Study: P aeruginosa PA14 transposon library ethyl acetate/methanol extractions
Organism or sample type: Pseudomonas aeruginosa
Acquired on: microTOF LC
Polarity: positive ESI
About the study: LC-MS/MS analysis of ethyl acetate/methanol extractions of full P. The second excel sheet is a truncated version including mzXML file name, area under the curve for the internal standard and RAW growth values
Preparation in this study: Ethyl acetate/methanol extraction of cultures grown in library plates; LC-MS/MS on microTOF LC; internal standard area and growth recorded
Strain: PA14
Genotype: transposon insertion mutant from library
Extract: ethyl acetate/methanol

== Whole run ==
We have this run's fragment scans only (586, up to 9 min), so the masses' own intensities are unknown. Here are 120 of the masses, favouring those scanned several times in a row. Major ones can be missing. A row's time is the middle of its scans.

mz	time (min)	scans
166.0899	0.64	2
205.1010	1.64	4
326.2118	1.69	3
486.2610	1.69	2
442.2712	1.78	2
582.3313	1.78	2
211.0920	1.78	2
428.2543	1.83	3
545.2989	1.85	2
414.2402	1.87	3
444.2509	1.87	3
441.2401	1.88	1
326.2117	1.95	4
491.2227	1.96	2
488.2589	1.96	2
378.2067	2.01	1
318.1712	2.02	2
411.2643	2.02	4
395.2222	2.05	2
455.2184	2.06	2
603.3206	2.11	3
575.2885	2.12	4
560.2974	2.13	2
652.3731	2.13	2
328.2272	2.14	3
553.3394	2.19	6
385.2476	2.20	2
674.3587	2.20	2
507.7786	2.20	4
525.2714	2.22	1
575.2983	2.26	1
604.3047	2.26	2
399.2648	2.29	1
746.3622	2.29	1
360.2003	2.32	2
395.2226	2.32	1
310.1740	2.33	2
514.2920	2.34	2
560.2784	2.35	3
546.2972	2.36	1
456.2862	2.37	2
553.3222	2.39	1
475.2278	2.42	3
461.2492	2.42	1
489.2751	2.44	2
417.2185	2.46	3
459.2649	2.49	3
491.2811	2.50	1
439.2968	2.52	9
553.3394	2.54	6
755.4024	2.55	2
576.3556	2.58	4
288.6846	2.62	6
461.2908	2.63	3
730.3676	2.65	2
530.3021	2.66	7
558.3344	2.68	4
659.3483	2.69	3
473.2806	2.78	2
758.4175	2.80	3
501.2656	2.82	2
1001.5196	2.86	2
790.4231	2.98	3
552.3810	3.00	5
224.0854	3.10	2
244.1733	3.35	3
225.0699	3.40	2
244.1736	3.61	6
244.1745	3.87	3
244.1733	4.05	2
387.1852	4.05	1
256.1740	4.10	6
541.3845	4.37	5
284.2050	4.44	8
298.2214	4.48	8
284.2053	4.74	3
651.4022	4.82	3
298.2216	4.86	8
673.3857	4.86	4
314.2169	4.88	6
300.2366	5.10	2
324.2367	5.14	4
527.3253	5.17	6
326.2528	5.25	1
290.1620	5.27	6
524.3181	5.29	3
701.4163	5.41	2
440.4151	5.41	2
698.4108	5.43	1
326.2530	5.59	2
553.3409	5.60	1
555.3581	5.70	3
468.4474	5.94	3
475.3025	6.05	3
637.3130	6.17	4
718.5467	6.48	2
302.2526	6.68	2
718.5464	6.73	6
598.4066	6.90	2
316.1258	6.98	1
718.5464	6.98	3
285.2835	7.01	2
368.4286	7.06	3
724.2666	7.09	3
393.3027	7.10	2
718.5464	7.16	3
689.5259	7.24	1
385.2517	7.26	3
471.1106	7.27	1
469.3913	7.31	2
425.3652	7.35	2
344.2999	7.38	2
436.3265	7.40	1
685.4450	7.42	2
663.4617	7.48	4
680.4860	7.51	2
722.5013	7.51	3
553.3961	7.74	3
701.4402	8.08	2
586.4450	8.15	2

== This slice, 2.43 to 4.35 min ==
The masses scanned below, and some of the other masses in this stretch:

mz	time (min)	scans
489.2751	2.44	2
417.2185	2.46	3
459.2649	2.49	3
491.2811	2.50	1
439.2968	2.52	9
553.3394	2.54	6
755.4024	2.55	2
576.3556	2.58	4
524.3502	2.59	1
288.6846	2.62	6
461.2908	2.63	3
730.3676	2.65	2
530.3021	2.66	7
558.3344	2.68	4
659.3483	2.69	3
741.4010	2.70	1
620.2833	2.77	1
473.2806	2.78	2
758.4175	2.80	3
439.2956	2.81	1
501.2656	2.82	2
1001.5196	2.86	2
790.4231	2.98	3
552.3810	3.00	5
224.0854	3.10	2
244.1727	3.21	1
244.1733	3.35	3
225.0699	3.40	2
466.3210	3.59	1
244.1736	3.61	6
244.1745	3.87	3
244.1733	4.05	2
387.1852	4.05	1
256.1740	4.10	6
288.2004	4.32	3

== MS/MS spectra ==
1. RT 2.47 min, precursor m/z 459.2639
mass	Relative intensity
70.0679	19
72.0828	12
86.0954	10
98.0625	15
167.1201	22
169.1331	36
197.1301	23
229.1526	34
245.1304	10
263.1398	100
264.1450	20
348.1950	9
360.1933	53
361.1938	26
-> Ion formula probably C24H35N4O5+.
Peaks:
360.1933 C19H26N3O4+ (loss of C5H9NO)
263.1398 C14H19N2O3+
229.1526 C11H21N2O3+
169.1331 C9H17N2O+
86.0954 C5H12N+
Ranked candidates for C24H34N4O5 [M+H]+:
CC(C)C(N)C(=O)N1CCCC1C(=O)N1CCCC1C(=O)NC(Cc1ccccc1)C(=O)O (in silico): 0.11
none of these: 0.89

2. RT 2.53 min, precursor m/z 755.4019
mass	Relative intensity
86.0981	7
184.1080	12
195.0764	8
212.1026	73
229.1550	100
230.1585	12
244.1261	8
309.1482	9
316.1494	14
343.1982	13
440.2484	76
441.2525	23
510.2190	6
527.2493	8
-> Ion C33H55N8O12+, likely [M+H]+ of C33H54N8O12; structure open.
Peaks:
244.1261 C5H18N5O6+
229.1550 C11H21N2O3+
212.1026 C9H14N3O3+
195.0764 C9H11N2O3+
184.1080 C8H14N3O2+
86.0981 C5H12N+

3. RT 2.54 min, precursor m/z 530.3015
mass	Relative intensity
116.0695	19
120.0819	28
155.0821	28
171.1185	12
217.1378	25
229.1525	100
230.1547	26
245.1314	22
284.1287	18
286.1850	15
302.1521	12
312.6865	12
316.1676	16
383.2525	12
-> [M+H]+ of C27H39N5O6; a weak lead is CCC(C)C(NC(=O)C1CCCN1C(=O)CNC(=O)C1CCCN1C(=O)C(N)Cc1ccccc1)C(=O)O or something close to it. Likely class: Polypeptides. A better scan would help confirm this.
Peaks:
383.2525 C20H35N2O5+
316.1676 C17H22N3O3+
302.1521 C16H20N3O3+
286.1850 C12H24N5O3+
284.1287 C17H18NO3+
245.1314 C19H17+
229.1525 C11H21N2O3+
171.1185 C13H15+
155.0821 C7H11N2O2+
120.0819 C8H10N+
116.0695 C5H10NO2+
Ranked candidates for C27H39N5O6 [M+H]+:
CCC(C)C(NC(=O)C1CCCN1C(=O)CNC(=O)C1CCCN1C(=O)C(N)Cc1ccccc1)C(=O)O: 0.29
CC(C)CC(NC(=O)C1CCCN1C(=O)CNC(=O)C1CCCN1C(=O)C(N)Cc1ccccc1)C(=O)O (in silico): 0.07
CCC(C)C(NC(=O)C1CCCN1C(=O)C(Cc1ccccc1)NC(=O)C1CCCN1C(=O)CN)C(=O)O: 0.03
none of these: 0.61

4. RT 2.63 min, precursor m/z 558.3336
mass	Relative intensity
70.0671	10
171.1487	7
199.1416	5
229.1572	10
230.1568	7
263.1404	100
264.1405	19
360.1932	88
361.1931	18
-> [M+H]+ of C29H43N5O6; probably CC(C)C(N)C(=O)NC(C(=O)N1CCCC1C(=O)N1CCCC1C(=O)NC(Cc1ccccc1)C(=O)O)C(C)C or a near isomer. Likely class: Polypeptides.
Peaks:
360.1932 C19H26N3O4+
264.1405 C18H18NO+
171.1487 C9H19N2O+

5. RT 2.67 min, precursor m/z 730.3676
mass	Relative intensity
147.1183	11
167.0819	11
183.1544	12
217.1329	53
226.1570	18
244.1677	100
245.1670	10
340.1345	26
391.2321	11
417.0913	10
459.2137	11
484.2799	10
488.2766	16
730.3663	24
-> Ion C35H52N7O8S+, likely [M+H]+ of C35H51N7O8S; structure open. A better scan would help confirm this.
Peaks:
730.3663 precursor
217.1329 C13H17N2O+
167.0819 C8H11N2O2+
Ranked candidates for C35H51N7O8S [M+H]+:
CSCCC(NC(=O)C1CCC(=O)N1)C(=O)N1CCCC1C(=O)NC(Cc1ccccc1)C(=O)N1CCCC1C(=O)NC(CCCCN)C(=O)O (in silico): 0.18
none of these: 0.82

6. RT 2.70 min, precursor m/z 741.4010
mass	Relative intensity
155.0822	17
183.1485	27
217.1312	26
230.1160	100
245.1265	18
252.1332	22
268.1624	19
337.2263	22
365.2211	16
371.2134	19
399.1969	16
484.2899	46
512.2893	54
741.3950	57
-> Ion C36H53N8O9+, likely [M+H]+ of C36H52N8O9; structure open. A better scan would help confirm this.
Peaks:
741.3950 precursor
183.1485 C10H19N2O+
155.0822 C7H11N2O2+
Ranked candidates for C36H52N8O9 [M+H]+:
CCC(C)C(NC(=O)C1CCCN1C(=O)CNC(=O)C1CCCN1C(=O)C(N)Cc1ccccc1)C(=O)N1CCCC1C(=O)NC(CC(N)=O)C(=O)O: 0.25
none of these: 0.75

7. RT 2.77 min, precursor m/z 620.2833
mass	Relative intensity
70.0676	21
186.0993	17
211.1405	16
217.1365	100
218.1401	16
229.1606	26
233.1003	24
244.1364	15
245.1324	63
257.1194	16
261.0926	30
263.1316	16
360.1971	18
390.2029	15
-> Ion formula probably C29H42N5O8S+. A better scan would help confirm this.
Peaks:
244.1364 C12H22NO2S+
217.1365 C10H21N2OS+
211.1405 C6H19N4O4+
186.0993 C6H12N5O2+
Ranked candidates for C29H41N5O8S [M+H]+:
CSCCC(NC(=O)C(N)CCC(=O)O)C(=O)N1CCCC1C(=O)NC(Cc1ccccc1)C(=O)N1CCCC1C(=O)O (in silico): 0.14
none of these: 0.86

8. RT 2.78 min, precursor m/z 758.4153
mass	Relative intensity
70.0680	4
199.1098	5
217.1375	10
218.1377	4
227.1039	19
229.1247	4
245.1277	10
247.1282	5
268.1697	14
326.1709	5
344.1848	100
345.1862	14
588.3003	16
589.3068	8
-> Ion C37H56N7O10+, likely [M+H]+ of C37H55N7O10; structure open. Likely class: Carboxylic acids and derivatives.
Peaks:
245.1277 C14H17N2O2+
Ranked candidates for C37H55N7O10 [M+H]+:
CC(NC(=O)C(N)C(C)C)C(=O)N1CCCC1C(=O)NC(Cc1ccccc1)C(=O)N1CCCC1C(=O)NC(CCC(=O)O)C(=O)NC(C(=O)O)C(C)C (in silico): 0.22
none of these: 0.78

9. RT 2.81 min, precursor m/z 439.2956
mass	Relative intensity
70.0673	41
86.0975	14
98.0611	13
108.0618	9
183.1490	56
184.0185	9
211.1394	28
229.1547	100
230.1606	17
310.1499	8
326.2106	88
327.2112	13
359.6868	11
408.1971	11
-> Ion formula probably C22H39N4O5+.
Peaks:
229.1547 C11H21N2O3+
211.1394 C6H19N4O4+
183.1490 C10H19N2O+
98.0611 C5H8NO+
86.0975 C5H12N+
Ranked candidates for C22H38N4O5 [M+H]+:
CC(C)CC(N)C(=O)N1CCCC1C(=O)N1CCCC1C(=O)NC(CC(C)C)C(=O)O: 0.06
CCC(C)C(N)C(=O)N1CCCC1C(=O)N1CCCC1C(=O)NC(C(=O)O)C(C)CC (in silico): 0.04
none of these: 0.90

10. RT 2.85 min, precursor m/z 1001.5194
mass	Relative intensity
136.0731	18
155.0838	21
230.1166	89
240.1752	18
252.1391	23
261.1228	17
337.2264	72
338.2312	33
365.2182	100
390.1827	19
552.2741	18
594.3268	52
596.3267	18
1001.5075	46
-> Ion C50H69N10O12+, likely [M+H]+ of C50H68N10O12; structure open. Likely class: Carboxylic acids and derivatives. A better scan would help confirm this.
Peaks:
1001.5075 precursor
155.0838 C12H11+

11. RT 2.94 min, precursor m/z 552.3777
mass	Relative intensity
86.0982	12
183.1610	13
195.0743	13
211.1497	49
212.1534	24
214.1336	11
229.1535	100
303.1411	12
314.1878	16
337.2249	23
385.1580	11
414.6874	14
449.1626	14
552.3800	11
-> Ion C28H50N5O6+, likely [M+H]+ of C28H49N5O6; structure open. A better scan would help confirm this.
Peaks:
552.3800 precursor
337.2249 C17H29N4O3+
229.1535 C11H21N2O3+
214.1336 C13H16N3+
211.1497 C16H19+
183.1610 C9H19N4+
86.0982 C5H12N+
Ranked candidates for C28H49N5O6 [M+H]+:
CCC(C)C(N)C(=O)N1CCCC1C(=O)NC(C(=O)N1CCCC1C(=O)NC(C(=O)O)C(C)CC)C(C)CC (in silico): 0.13
CC(C)CC(N)C(=O)N1CCCC1C(=O)NC(CC(C)C)C(=O)N1CCCC1C(=O)NC(CC(C)C)C(=O)O: 0.04
none of these: 0.83

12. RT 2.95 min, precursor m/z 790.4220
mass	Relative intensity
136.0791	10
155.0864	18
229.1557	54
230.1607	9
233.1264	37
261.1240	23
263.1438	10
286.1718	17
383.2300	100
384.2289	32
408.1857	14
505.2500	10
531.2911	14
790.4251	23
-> [M+H]+ of C41H55N7O9; a weak lead is CCC(C)C(NC(=O)C1CCCN1C(=O)CNC(=O)C1CCCN1C(=O)C(Cc1ccccc1)NC(=O)C1CCCN1C(=O)C(N)Cc1ccc(O)cc1)C(=O)O or something close to it.
Peaks:
286.1718 C8H24N5O6+
261.1240 C14H17N2O3+
229.1557 C11H21N2O3+
155.0864 C12H11+

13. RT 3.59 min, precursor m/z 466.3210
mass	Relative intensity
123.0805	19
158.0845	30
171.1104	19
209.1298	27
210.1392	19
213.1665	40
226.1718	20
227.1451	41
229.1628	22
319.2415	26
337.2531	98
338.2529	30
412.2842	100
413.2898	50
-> Ion formula probably C26H44NO6+. Likely class: Steroids and steroid derivatives.
Peaks:
412.2842 C26H38NO3+ (loss of 3 H2O)
338.2529 C16H36NO6+
337.2531 C24H33O+
319.2415 C24H31+
227.1451 C16H19O+
123.0805 C8H11O+

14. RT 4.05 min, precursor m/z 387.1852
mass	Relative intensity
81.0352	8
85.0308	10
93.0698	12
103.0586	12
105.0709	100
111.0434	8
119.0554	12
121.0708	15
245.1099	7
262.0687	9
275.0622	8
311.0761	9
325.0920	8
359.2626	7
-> Ion C22H27O6+, likely [M+H]+ of C22H26O6; structure open. A better scan would help confirm this.
Peaks:
111.0434 C6H7O2+
105.0709 C8H9+
93.0698 C7H9+
81.0352 C5H5O+
Ranked candidates for C22H26O6 [M+H]+:
Cc1ccc(C2OC3COC(c4ccc(C)cc4)OC3C(C(O)CO)O2)cc1: 0.37
Cc1ccc(C2OCC(C3OC(c4ccc(C)cc4)OC3C(O)CO)O2)cc1: 0.04
Cc1ccc(C2OCC(C(O)C(O)C3COC(c4ccc(C)cc4)O3)O2)cc1: 0.03
none of these: 0.56

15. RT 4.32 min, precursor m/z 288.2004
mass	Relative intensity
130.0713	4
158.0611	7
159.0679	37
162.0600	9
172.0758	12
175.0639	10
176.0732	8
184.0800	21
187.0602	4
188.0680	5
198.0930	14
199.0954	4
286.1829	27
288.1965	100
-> Ion formula probably C18H26NO2+.

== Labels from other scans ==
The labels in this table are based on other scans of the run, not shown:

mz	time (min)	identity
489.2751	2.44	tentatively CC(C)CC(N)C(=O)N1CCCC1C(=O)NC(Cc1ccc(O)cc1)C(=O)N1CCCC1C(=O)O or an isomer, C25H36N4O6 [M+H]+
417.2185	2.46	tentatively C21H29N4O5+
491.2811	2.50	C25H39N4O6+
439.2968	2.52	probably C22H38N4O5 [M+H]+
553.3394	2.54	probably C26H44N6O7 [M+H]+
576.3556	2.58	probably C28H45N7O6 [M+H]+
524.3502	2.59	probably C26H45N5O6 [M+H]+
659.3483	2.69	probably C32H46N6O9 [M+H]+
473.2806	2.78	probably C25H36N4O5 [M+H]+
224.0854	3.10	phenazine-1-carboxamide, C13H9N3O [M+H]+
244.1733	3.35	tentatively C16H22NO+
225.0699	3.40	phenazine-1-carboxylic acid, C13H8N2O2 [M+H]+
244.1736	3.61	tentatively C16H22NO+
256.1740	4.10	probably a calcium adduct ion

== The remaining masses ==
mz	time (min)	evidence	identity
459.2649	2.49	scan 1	tentatively C24H35N4O5+
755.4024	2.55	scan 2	probably C33H54N8O12 [M+H]+
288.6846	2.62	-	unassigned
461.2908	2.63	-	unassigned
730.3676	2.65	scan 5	probably C35H51N7O8S [M+H]+
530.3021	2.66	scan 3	tentatively CCC(C)C(NC(=O)C1CCCN1C(=O)CNC(=O)C1CCCN1C(=O)C(N)Cc1ccccc1)C(=O)O or an isomer, C27H39N5O6 [M+H]+
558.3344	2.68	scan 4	likely CC(C)C(N)C(=O)NC(C(=O)N1CCCC1C(=O)N1CCCC1C(=O)NC(Cc1ccccc1)C(=O)O)C(C)C or an isomer, C29H43N5O6 [M+H]+
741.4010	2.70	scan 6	probably C36H52N8O9 [M+H]+
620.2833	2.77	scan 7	tentatively C29H42N5O8S+
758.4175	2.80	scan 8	probably C37H55N7O10 [M+H]+
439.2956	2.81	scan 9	tentatively C22H39N4O5+
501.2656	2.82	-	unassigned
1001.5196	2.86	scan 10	probably C50H68N10O12 [M+H]+
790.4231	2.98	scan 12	tentatively CCC(C)C(NC(=O)C1CCCN1C(=O)CNC(=O)C1CCCN1C(=O)C(Cc1ccccc1)NC(=O)C1CCCN1C(=O)C(N)Cc1ccc(O)cc1)C(=O)O or an isomer, C41H55N7O9 [M+H]+
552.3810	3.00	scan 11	probably C28H49N5O6 [M+H]+
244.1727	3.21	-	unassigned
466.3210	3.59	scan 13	tentatively C26H44NO6+
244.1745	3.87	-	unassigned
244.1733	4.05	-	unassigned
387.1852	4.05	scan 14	probably C22H26O6 [M+H]+
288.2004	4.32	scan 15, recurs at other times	tentatively C18H26NO2+ (perhaps background, or a peak's tail)